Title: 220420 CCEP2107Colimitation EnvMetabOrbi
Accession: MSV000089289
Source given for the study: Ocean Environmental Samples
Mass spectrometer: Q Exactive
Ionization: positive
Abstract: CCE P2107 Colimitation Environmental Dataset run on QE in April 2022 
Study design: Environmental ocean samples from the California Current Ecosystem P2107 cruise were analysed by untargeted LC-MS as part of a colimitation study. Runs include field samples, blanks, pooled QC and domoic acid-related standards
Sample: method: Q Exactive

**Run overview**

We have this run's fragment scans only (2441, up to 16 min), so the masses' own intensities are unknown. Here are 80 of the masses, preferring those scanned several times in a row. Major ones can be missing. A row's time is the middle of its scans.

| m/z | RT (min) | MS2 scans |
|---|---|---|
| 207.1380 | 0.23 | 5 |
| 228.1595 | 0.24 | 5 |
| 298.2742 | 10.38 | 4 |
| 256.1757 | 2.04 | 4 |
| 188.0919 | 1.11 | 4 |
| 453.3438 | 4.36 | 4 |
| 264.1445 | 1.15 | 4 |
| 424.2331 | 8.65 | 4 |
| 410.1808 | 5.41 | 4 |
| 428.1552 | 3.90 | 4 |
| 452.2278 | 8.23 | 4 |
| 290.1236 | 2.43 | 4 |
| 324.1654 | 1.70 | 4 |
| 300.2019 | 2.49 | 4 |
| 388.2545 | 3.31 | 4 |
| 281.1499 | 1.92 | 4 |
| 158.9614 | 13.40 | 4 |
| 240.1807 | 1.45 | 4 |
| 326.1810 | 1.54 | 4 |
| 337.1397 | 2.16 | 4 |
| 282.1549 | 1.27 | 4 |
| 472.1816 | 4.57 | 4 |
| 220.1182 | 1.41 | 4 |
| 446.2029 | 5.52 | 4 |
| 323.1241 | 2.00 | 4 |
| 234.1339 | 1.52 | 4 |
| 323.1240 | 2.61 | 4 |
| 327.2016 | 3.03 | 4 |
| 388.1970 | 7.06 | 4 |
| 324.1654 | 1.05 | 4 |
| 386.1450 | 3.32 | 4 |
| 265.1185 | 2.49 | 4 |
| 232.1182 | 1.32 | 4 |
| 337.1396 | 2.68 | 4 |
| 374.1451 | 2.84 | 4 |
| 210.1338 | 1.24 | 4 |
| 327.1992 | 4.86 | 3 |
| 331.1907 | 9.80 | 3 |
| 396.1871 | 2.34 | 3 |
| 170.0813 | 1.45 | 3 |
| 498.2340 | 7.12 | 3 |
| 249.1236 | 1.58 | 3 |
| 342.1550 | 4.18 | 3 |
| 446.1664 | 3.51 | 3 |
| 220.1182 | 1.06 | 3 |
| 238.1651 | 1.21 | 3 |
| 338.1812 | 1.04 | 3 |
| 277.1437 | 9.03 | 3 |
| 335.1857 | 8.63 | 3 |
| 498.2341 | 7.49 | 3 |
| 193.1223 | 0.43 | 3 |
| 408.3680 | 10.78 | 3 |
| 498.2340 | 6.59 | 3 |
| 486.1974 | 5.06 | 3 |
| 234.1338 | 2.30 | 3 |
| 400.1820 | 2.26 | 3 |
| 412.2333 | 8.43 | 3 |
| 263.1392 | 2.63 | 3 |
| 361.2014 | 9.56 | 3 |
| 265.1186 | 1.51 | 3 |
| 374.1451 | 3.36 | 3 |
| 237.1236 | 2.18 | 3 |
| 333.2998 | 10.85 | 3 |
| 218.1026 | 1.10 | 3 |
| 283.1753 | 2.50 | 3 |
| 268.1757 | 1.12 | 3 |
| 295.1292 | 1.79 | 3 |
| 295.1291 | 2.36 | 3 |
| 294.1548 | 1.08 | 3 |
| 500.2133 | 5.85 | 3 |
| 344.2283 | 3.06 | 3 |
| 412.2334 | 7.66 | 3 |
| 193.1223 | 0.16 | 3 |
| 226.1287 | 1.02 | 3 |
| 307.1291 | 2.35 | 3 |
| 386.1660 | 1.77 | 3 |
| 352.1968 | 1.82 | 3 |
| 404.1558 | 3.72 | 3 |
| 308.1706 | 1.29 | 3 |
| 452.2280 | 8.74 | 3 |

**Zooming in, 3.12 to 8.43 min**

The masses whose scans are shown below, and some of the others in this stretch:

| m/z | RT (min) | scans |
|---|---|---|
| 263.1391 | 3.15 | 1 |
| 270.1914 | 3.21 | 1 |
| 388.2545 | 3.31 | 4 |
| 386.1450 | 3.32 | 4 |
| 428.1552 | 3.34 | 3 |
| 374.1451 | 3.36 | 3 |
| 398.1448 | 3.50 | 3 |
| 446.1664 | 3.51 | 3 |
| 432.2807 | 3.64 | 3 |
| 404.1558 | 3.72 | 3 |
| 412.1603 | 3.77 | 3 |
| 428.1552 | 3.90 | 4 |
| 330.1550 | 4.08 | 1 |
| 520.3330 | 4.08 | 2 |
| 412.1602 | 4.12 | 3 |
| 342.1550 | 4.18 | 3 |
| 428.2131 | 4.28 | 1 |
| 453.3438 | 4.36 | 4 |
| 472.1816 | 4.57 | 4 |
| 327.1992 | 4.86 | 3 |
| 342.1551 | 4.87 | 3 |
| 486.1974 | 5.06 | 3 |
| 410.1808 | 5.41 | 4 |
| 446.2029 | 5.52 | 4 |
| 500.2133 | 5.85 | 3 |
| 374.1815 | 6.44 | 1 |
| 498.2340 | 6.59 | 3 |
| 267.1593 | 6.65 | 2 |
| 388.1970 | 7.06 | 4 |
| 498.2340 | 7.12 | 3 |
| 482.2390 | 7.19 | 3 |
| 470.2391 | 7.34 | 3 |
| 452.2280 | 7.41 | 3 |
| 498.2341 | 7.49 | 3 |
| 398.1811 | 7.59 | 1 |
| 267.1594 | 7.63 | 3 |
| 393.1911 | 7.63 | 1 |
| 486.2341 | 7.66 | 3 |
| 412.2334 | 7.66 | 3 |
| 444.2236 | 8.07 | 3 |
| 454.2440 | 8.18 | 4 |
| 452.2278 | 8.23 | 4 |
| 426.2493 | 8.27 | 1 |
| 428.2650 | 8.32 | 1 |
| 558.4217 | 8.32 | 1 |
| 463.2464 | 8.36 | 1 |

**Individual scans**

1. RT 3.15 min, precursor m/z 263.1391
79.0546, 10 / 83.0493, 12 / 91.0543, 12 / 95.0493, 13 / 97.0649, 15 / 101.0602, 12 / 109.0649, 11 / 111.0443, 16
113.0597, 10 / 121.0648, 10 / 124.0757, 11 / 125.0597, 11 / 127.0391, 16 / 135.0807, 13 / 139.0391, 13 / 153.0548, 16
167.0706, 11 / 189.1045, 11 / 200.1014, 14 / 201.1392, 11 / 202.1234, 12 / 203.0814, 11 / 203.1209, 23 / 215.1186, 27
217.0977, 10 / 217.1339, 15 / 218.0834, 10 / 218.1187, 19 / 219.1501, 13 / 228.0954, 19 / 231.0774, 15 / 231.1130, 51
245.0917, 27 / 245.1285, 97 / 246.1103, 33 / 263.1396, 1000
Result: Best ion formula, uncertain: C14H19N2O3+.
Peaks: 263.1396: C14H19N2O3+ (precursor); 245.1285: C14H17N2O2+; 231.1130: C13H15N2O2+; 219.1501: C13H19N2O+; 218.1187: C13H16NO2+; 217.1339: C13H17N2O+; 217.0977: C12H13N2O2+; 215.1186: C13H15N2O+; 203.0814: C11H11N2O2+; 202.1234: C13H16NO+; 201.1392: C13H17N2+; 167.0706: C9H11O3+; 153.0548: C8H9O3+; 139.0391: C7H7O3+; 135.0807: C9H11O+; 127.0391: C6H7O3+; 125.0597: C7H9O2+; 124.0757: C7H10NO+; 121.0648: C8H9O+; 113.0597: C6H9O2+; 111.0443: C6H7O2+; 109.0649: C7H9O+; 101.0602: C5H9O2+; 97.0649: C6H9O+; 95.0493: C6H7O+; 91.0543: C7H7+; 83.0493: C5H7O+; 79.0546: C6H7+

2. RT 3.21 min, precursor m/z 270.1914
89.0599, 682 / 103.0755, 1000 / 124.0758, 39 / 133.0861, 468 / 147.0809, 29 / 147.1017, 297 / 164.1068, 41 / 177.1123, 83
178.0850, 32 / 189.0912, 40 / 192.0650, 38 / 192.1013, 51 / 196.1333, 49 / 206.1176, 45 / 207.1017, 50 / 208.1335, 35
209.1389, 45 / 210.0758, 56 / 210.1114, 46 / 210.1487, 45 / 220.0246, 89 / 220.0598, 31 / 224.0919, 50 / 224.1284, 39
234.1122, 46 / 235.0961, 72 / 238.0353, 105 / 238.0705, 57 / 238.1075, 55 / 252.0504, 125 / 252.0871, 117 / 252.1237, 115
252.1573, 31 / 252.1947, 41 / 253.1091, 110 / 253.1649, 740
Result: Tentatively 2,5,8,11,14-Pentaoxahexadecan-16-ol, COCCOCCOCCOCCOCCO (C11H24O6, [M+NH4]+).
Ranked candidates for C11H24O6 [M+NH4]+: 2,5,8,11,14-Pentaoxahexadecan-16-ol, COCCOCCOCCOCCOCCO (0.66); other (0.34)
Peaks: 253.1649: C11H25O6+; 209.1389: C9H21O5+; 177.1123: C8H17O4+; 147.1017: C7H15O3+; 133.0861: C6H13O3+; 103.0755: C5H11O2+; 89.0599: C4H9O2+

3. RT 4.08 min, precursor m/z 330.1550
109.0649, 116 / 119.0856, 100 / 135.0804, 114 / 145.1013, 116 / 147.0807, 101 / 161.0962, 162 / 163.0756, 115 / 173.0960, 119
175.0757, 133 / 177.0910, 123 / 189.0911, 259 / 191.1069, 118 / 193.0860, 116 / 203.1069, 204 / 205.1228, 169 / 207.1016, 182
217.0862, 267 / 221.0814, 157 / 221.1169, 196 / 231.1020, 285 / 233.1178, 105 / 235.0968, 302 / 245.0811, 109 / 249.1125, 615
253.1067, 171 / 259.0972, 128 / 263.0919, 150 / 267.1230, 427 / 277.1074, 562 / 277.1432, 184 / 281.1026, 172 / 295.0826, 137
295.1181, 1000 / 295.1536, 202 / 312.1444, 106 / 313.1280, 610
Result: Ion formula C15H24NO7+; adduct and structure open.
Peaks: 313.1280: C15H21O7+; 312.1444: C15H22NO6+; 295.1181: C15H19O6+; 281.1026: C14H17O6+; 277.1074: C15H17O5+; 267.1230: C14H19O5+; 263.0919: C14H15O5+; 259.0972: C15H15O4+; 253.1067: C13H17O5+; 249.1125: C14H17O4+; 245.0811: C14H13O4+; 235.0968: C13H15O4+; 233.1178: C14H17O3+; 231.1020: C14H15O3+; 221.1169: C13H17O3+; 221.0814: C12H13O4+; 217.0862: C13H13O3+; 207.1016: C12H15O3+; 205.1228: C13H17O2+; 203.1069: C13H15O2+; 193.0860: C11H13O3+; 191.1069: C12H15O2+; 189.0911: C12H13O2+; 177.0910: C11H13O2+; 175.0757: C11H11O2+; 173.0960: C12H13O+; 163.0756: C10H11O2+; 161.0962: C11H13O+; 147.0807: C10H11O+; 145.1013: C11H13+; 135.0804: C9H11O+; 119.0856: C9H11+; 109.0649: C7H9O+

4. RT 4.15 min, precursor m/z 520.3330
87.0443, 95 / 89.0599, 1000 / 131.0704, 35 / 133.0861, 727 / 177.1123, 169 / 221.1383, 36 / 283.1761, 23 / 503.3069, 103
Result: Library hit: undecaethylene glycol; C22H46O12; [M+NH4]+; OCCOCCOCCOCCOCCOCCOCCOCCOCCOCCOCCO.
Peaks: 503.3069: C22H47O12+; 221.1383: C10H21O5+ from *CCOCCOCCOCCOCCO; 177.1123: C8H17O4+ from *CCOCCOCCOCCO; 133.0861: C6H13O3+ from *CCOCCOCCO; 131.0704: C6H11O3+; 89.0599: C4H9O2+ from *CCOCCO; 87.0443: C4H7O2+

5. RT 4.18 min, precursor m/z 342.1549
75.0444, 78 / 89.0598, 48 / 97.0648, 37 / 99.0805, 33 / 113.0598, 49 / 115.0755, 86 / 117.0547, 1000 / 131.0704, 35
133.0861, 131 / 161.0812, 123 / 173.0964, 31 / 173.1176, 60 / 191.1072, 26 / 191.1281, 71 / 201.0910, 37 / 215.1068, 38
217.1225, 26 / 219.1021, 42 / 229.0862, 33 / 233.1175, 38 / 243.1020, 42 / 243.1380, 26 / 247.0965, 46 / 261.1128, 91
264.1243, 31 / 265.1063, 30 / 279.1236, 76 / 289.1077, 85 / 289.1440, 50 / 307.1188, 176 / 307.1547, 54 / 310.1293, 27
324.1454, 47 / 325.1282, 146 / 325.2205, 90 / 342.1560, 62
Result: Ion formula C16H24NO7+; adduct and structure open.
Peaks: 342.1560: C16H24NO7+ (precursor); 325.1282: C16H21O7+; 324.1454: C16H22NO6+; 307.1188: C16H19O6+; 289.1077: C16H17O5+; 279.1236: C15H19O5+; 261.1128: C15H17O4+; 247.0965: C14H15O4+; 243.1020: C15H15O3+; 219.1021: C13H15O3+; 191.1281: C9H19O4+; 173.1176: C9H17O3+; 161.0812: C7H13O4+; 133.0861: C6H13O3+; 117.0547: C5H9O3+; 115.0755: C6H11O2+; 113.0598: C6H9O2+; 89.0598: C4H9O2+; 75.0444: C3H7O2+

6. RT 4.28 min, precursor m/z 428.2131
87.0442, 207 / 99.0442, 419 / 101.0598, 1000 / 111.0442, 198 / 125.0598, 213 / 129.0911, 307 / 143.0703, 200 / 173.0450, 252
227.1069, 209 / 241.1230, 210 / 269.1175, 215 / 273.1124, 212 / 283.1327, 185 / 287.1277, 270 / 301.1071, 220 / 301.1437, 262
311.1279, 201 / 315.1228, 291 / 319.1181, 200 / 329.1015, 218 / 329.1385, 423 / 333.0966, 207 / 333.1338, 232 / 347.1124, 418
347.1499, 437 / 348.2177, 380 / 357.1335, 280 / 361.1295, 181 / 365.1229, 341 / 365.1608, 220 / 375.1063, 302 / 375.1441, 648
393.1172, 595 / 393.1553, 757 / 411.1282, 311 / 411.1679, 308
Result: Small ions: 173.0450 C7H9O5+, 143.0703 C7H11O3+, 129.0911 C7H13O2+, 125.0598 C7H9O2+, 111.0442 C6H7O2+, 101.0598 C5H9O2+, 99.0442 C5H7O2+, 87.0442 C4H7O2+.

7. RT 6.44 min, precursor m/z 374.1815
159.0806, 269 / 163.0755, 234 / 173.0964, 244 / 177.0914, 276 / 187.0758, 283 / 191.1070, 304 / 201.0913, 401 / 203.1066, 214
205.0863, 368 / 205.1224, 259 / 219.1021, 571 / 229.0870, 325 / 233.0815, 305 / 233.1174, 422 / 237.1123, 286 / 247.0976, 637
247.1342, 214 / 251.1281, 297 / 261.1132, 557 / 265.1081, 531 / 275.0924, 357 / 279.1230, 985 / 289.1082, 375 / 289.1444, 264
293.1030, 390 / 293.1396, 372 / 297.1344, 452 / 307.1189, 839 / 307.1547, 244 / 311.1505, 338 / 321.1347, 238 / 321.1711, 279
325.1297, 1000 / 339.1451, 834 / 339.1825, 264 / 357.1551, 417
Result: Ion C17H28NO8+, likely [M+NH4]+ of C17H24O8; structure open.
Peaks: 357.1551: C17H25O8+; 339.1451: C17H23O7+; 307.1189: C16H19O6+; 297.1344: C15H21O6+; 293.1396: C16H21O5+; 293.1030: C15H17O6+; 289.1082: C16H17O5+; 279.1230: C15H19O5+; 275.0924: C15H15O5+; 265.1081: C14H17O5+; 261.1132: C15H17O4+; 251.1281: C14H19O4+; 247.0976: C14H15O4+; 237.1123: C13H17O4+; 233.1174: C14H17O3+; 229.0870: C14H13O3+; 205.1224: C13H17O2+; 205.0863: C12H13O3+; 203.1066: C13H15O2+; 201.0913: C13H13O2+; 191.1070: C12H15O2+; 187.0758: C12H11O2+; 177.0914: C11H13O2+; 173.0964: C12H13O+; 163.0755: C10H11O2+; 159.0806: C11H11O+

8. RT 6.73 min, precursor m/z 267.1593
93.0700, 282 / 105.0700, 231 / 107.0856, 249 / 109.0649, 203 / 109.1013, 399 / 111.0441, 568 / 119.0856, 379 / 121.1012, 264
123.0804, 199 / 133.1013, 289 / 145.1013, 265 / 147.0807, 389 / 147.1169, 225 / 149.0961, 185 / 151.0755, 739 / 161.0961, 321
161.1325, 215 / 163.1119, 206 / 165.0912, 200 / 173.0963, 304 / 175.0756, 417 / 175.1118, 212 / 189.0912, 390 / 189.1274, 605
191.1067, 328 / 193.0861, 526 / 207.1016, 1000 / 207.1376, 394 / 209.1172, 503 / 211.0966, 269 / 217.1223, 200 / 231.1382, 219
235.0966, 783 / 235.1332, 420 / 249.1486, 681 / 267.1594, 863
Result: Ion C15H23O4+, likely [M+H]+ of C15H22O4; structure open.
Peaks: 267.1594: C15H23O4+ (precursor); 249.1486: C15H21O3+; 235.1332: C14H19O3+; 231.1382: C15H19O2+; 217.1223: C14H17O2+; 211.0966: C11H15O4+; 209.1172: C12H17O3+; 207.1376: C13H19O2+; 207.1016: C12H15O3+; 193.0861: C11H13O3+; 191.1067: C12H15O2+; 189.1274: C13H17O+; 189.0912: C12H13O2+; 175.1118: C12H15O+; 173.0963: C12H13O+; 165.0912: C10H13O2+; 163.1119: C11H15O+; 161.1325: C12H17+; 161.0961: C11H13O+; 151.0755: C9H11O2+; 149.0961: C10H13O+; 147.1169: C11H15+; 147.0807: C10H11O+; 145.1013: C11H13+; 133.1013: C10H13+; 123.0804: C8H11O+; 121.1012: C9H13+; 119.0856: C9H11+; 111.0441: C6H7O2+; 109.1013: C8H13+; 109.0649: C7H9O+; 107.0856: C8H11+; 105.0700: C8H9+; 93.0700: C7H9+

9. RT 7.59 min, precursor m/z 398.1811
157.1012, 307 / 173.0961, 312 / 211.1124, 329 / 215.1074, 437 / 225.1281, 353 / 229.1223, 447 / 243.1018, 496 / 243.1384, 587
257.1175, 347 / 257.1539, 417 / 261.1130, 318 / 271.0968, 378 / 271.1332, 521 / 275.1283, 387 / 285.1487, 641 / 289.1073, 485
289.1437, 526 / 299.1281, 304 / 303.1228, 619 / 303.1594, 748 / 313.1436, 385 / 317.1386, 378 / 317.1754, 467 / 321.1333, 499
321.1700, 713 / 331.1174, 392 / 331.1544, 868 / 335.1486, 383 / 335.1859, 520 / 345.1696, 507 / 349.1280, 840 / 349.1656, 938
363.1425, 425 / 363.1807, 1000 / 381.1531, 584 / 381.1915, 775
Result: Ion C19H28NO8+, likely [M+NH4]+ of C19H24O8; structure open.
Peaks: 349.1280: C18H21O7+; 335.1486: C18H23O6+; 331.1174: C18H19O6+; 321.1700: C18H25O5+; 321.1333: C17H21O6+; 317.1386: C18H21O5+; 303.1594: C18H23O4+; 303.1228: C17H19O5+; 299.1281: C18H19O4+; 289.1437: C17H21O4+; 289.1073: C16H17O5+; 285.1487: C18H21O3+; 275.1283: C16H19O4+; 271.1332: C17H19O3+; 271.0968: C16H15O4+; 261.1130: C15H17O4+; 257.1539: C17H21O2+; 257.1175: C16H17O3+; 243.1384: C16H19O2+; 229.1223: C15H17O2+; 225.1281: C16H17O+; 215.1074: C14H15O2+; 211.1124: C15H15O+; 173.0961: C12H13O+; 157.1012: C12H13+

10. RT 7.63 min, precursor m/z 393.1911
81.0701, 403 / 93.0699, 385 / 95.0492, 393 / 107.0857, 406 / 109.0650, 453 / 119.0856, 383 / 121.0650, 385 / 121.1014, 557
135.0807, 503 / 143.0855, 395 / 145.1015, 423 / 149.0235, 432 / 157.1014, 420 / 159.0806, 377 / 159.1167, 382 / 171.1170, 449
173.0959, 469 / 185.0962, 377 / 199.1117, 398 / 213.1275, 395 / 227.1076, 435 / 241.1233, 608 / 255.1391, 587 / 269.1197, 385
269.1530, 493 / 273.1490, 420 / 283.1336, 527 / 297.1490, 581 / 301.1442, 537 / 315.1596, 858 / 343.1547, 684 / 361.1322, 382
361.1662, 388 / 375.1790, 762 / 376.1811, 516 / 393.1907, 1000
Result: Ion C21H29O7+, likely [M+H]+ of C21H28O7; structure open.
Peaks: 393.1907: C21H29O7+ (precursor); 343.1547: C20H23O5+; 315.1596: C19H23O4+; 301.1442: C18H21O4+; 297.1490: C19H21O3+; 283.1336: C18H19O3+; 273.1490: C17H21O3+; 269.1530: C18H21O2+; 255.1391: C17H19O2+; 241.1233: C16H17O2+; 227.1076: C15H15O2+; 213.1275: C15H17O+; 199.1117: C14H15O+; 185.0962: C13H13O+; 173.0959: C12H13O+; 171.1170: C13H15+; 159.1167: C12H15+; 159.0806: C11H11O+; 157.1014: C12H13+; 149.0235: C8H5O3+; 145.1015: C11H13+; 143.0855: C11H11+; 135.0807: C9H11O+; 121.1014: C9H13+; 121.0650: C8H9O+; 119.0856: C9H11+; 109.0650: C7H9O+; 107.0857: C8H11+; 95.0492: C6H7O+; 93.0699: C7H9+; 81.0701: C6H9+

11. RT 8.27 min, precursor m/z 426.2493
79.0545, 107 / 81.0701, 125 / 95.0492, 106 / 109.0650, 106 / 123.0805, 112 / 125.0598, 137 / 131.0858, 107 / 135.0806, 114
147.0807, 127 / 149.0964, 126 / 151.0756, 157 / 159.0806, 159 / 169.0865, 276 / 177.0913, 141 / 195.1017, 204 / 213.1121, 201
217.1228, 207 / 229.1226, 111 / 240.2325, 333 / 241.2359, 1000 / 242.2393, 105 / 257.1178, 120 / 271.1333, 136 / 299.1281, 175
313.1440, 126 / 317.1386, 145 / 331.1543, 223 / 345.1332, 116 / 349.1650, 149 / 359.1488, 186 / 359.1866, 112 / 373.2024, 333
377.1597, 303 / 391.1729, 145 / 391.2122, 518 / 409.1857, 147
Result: Ion formula C22H36NO7+; adduct and structure open.
Peaks: 391.2122: C22H31O6+; 373.2024: C22H29O5+; 359.1866: C21H27O5+; 349.1650: C19H25O6+; 331.1543: C19H23O5+; 313.1440: C19H21O4+; 240.2325: C15H30NO+; 229.1226: C15H17O2+; 217.1228: C14H17O2+; 213.1121: C11H17O4+; 195.1017: C11H15O3+; 177.0913: C11H13O2+; 169.0865: C9H13O3+; 159.0806: C11H11O+; 151.0756: C9H11O2+; 149.0964: C10H13O+; 147.0807: C10H11O+; 135.0806: C9H11O+; 131.0858: C10H11+; 125.0598: C7H9O2+; 123.0805: C8H11O+; 109.0650: C7H9O+; 95.0492: C6H7O+; 81.0701: C6H9+; 79.0545: C6H7+

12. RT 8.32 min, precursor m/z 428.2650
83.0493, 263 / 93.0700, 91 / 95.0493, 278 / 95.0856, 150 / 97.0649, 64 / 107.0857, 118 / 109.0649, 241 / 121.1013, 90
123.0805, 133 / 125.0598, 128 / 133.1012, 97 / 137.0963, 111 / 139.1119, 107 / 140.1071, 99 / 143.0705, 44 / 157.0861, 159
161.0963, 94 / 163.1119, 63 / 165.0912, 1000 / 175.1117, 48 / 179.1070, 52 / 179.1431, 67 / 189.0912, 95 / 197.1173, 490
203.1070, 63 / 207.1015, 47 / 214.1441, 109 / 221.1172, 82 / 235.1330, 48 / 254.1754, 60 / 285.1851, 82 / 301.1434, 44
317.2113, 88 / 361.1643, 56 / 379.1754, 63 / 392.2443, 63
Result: Ion C22H38NO7+, likely [M+H]+ of C22H37NO7; structure open.
Peaks: 392.2443: C22H34NO5+; 317.2113: C20H29O3+; 285.1851: C19H25O2+; 254.1754: C14H24NO3+; 235.1330: C14H19O3+; 221.1172: C13H17O3+; 214.1441: C11H20NO3+; 207.1015: C12H15O3+; 203.1070: C13H15O2+; 197.1173: C11H17O3+; 189.0912: C12H13O2+; 179.1431: C12H19O+; 179.1070: C11H15O2+; 175.1117: C12H15O+; 165.0912: C10H13O2+; 163.1119: C11H15O+; 161.0963: C11H13O+; 157.0861: C8H13O3+; 143.0705: C7H11O3+; 140.1071: C8H14NO+; 139.1119: C9H15O+; 137.0963: C9H13O+; 133.1012: C10H13+; 125.0598: C7H9O2+; 123.0805: C8H11O+; 121.1013: C9H13+; 109.0649: C7H9O+; 107.0857: C8H11+; 97.0649: C6H9O+; 95.0856: C7H11+; 95.0493: C6H7O+; 93.0700: C7H9+; 83.0493: C5H7O+

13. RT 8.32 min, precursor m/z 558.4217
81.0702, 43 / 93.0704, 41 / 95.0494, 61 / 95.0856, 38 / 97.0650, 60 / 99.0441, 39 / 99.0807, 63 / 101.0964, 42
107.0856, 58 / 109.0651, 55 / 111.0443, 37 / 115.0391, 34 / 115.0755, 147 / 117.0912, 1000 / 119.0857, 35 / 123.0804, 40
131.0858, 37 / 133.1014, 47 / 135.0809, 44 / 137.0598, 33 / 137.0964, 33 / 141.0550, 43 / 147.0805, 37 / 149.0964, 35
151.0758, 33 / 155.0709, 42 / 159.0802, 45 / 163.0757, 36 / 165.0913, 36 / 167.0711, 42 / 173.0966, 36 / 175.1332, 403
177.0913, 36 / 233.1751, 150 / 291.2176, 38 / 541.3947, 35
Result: Tentatively PPG (9), CC(O)COC(C)COC(C)COC(C)COC(C)COC(C)COC(C)COC(C)COC(C)CO (C27H56O10, [M+NH4]+). Class: Organooxygen compounds.
Ranked candidates for C27H56O10 [M+NH4]+: PPG (9), CC(O)COC(C)COC(C)COC(C)COC(C)COC(C)COC(C)COC(C)COC(C)CO (0.62); other (0.38)
Peaks: 233.1751: C12H25O4+; 175.1332: C9H19O3+; 167.0711: C9H11O3+; 159.0802: C11H11O+; 155.0709: C8H11O3+; 141.0550: C7H9O3+; 135.0809: C9H11O+; 133.1014: C10H13+; 117.0912: C6H13O2+; 115.0755: C6H11O2+; 109.0651: C7H9O+; 107.0856: C8H11+; 101.0964: C6H13O+; 99.0807: C6H11O+; 97.0650: C6H9O+; 95.0494: C6H7O+; 93.0704: C7H9+; 81.0702: C6H9+

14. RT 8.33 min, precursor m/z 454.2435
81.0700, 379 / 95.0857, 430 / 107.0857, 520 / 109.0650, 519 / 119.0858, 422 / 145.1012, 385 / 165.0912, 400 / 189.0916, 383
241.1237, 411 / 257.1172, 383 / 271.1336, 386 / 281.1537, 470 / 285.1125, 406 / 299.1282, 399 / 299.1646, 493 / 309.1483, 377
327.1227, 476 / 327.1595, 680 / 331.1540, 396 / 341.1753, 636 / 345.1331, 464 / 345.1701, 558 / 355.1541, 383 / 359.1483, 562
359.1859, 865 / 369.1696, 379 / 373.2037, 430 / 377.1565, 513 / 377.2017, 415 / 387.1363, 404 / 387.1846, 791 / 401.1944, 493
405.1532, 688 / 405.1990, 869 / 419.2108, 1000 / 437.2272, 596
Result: Ion C23H36NO8+, likely [M+NH4]+ of C23H32O8; structure open.

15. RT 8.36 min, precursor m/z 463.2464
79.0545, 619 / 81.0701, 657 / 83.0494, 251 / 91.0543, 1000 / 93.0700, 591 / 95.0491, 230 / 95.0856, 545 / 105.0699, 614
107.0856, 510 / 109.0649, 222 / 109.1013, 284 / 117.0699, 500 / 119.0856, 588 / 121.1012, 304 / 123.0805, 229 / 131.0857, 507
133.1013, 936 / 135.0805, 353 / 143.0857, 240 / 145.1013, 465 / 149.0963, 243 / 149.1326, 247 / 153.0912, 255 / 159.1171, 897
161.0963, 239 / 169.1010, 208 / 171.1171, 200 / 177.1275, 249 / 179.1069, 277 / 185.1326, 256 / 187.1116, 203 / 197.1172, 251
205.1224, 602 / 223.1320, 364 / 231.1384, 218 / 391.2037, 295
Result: Tentative formulas, best first: C22H40O8P+, score 0.50. If right, neutral C22H39O8P, [M+H]+. If C22H40O8P+: fragment formulas: 391.2037 C22H32O4P+, 231.1384 C15H19O2+, 205.1224 C13H17O2+, 197.1172 C11H17O3+, 187.1116 C13H15O+, 185.1326 C14H17+, 179.1069 C11H15O2+, 177.1275 C12H17O+, 171.1171 C13H15+, 169.1010 C13H13+, 161.0963 C11H13O+, 159.1171 C12H15+, 153.0912 C9H13O2+, 149.1326 C11H17+, 149.0963 C10H13O+, 145.1013 C11H13+, 143.0857 C11H11+, 135.0805 C9H11O+, 133.1013 C10H13+, 131.0857 C10H11+, 123.0805 C8H11O+, 121.1012 C9H13+, 119.0856 C9H11+, 117.0699 C9H9+, 109.1013 C8H13+, 109.0649 C7H9O+, 107.0856 C8H11+, 105.0699 C8H9+, 95.0856 C7H11+, 95.0491 C6H7O+, 93.0700 C7H9+, 91.0543 C7H7+, 83.0494 C5H7O+, 81.0701 C6H9+, 79.0545 C6H7+.

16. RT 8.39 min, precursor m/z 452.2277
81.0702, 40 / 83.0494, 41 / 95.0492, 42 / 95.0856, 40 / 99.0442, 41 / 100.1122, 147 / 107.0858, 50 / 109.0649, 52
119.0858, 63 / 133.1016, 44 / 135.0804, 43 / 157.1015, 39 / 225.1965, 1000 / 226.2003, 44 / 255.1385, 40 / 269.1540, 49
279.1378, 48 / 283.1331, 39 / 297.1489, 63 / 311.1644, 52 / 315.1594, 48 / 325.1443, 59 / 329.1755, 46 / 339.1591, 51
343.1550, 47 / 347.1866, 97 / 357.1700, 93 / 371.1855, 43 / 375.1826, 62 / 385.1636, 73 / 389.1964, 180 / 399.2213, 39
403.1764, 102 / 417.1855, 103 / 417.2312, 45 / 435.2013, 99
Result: Ion C23H34NO8+, likely [M+NH4]+ of C23H30O8; structure open. Much of the strong signal is not assigned to this ion.

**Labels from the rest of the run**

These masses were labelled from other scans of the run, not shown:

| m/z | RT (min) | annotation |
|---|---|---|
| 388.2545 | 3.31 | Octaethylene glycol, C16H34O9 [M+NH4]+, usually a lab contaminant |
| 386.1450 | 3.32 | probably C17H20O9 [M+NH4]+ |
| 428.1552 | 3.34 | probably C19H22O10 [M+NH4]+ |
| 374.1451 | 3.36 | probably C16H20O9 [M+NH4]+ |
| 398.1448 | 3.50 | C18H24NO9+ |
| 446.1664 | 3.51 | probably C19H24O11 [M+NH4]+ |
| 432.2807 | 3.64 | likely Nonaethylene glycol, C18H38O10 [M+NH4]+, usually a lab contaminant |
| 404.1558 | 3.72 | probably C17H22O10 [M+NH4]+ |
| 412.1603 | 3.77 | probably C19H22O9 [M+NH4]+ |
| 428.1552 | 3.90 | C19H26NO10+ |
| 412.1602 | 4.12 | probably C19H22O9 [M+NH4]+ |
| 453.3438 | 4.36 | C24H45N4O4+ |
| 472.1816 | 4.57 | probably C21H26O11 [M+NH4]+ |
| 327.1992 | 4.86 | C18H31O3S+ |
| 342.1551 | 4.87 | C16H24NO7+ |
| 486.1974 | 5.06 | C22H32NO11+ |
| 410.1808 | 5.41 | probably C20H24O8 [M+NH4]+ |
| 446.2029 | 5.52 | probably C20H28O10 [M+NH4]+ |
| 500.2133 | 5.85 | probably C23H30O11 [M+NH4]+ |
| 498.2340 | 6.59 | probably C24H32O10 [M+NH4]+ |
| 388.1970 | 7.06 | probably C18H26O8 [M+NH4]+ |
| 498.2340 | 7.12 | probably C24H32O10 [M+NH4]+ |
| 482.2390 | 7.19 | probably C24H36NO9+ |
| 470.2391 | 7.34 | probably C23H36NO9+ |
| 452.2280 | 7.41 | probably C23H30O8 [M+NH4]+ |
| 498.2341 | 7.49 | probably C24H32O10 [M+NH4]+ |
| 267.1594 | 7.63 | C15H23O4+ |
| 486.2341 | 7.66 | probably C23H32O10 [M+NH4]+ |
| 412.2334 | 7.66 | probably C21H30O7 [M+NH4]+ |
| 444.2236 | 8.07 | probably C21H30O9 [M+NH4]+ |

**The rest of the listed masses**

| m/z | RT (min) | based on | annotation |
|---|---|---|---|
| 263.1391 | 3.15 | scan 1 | tentatively C14H19N2O3+ |
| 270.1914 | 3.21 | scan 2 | tentatively 2,5,8,11,14-Pentaoxahexadecan-16-ol, C11H24O6 [M+NH4]+, usually a lab contaminant |
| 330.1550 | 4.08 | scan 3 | C15H24NO7+ |
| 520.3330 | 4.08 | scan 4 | putatively undecaethylene glycol, C22H46O12 [M+NH4]+, usually a lab contaminant |
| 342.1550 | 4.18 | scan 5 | C16H24NO7+ |
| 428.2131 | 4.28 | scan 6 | not assigned |
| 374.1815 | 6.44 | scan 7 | probably C17H24O8 [M+NH4]+ |
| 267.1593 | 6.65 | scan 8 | probably C15H22O4 [M+H]+ |
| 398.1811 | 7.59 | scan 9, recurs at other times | probably C19H24O8 [M+NH4]+ (perhaps background, or a peak's tail) |
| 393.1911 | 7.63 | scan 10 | probably C21H28O7 [M+H]+ |
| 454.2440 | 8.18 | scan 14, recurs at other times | probably C23H32O8 [M+NH4]+ (perhaps background, or a peak's tail) |
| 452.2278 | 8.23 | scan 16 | probably C23H30O8 [M+NH4]+ (the spectrum may be mixed) |
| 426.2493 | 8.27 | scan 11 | C22H36NO7+ |
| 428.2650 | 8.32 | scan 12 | probably C22H37NO7 [M+H]+ |
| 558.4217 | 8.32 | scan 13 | tentatively PPG (9), C27H56O10 [M+NH4]+, usually a lab contaminant |
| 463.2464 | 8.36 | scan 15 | not assigned |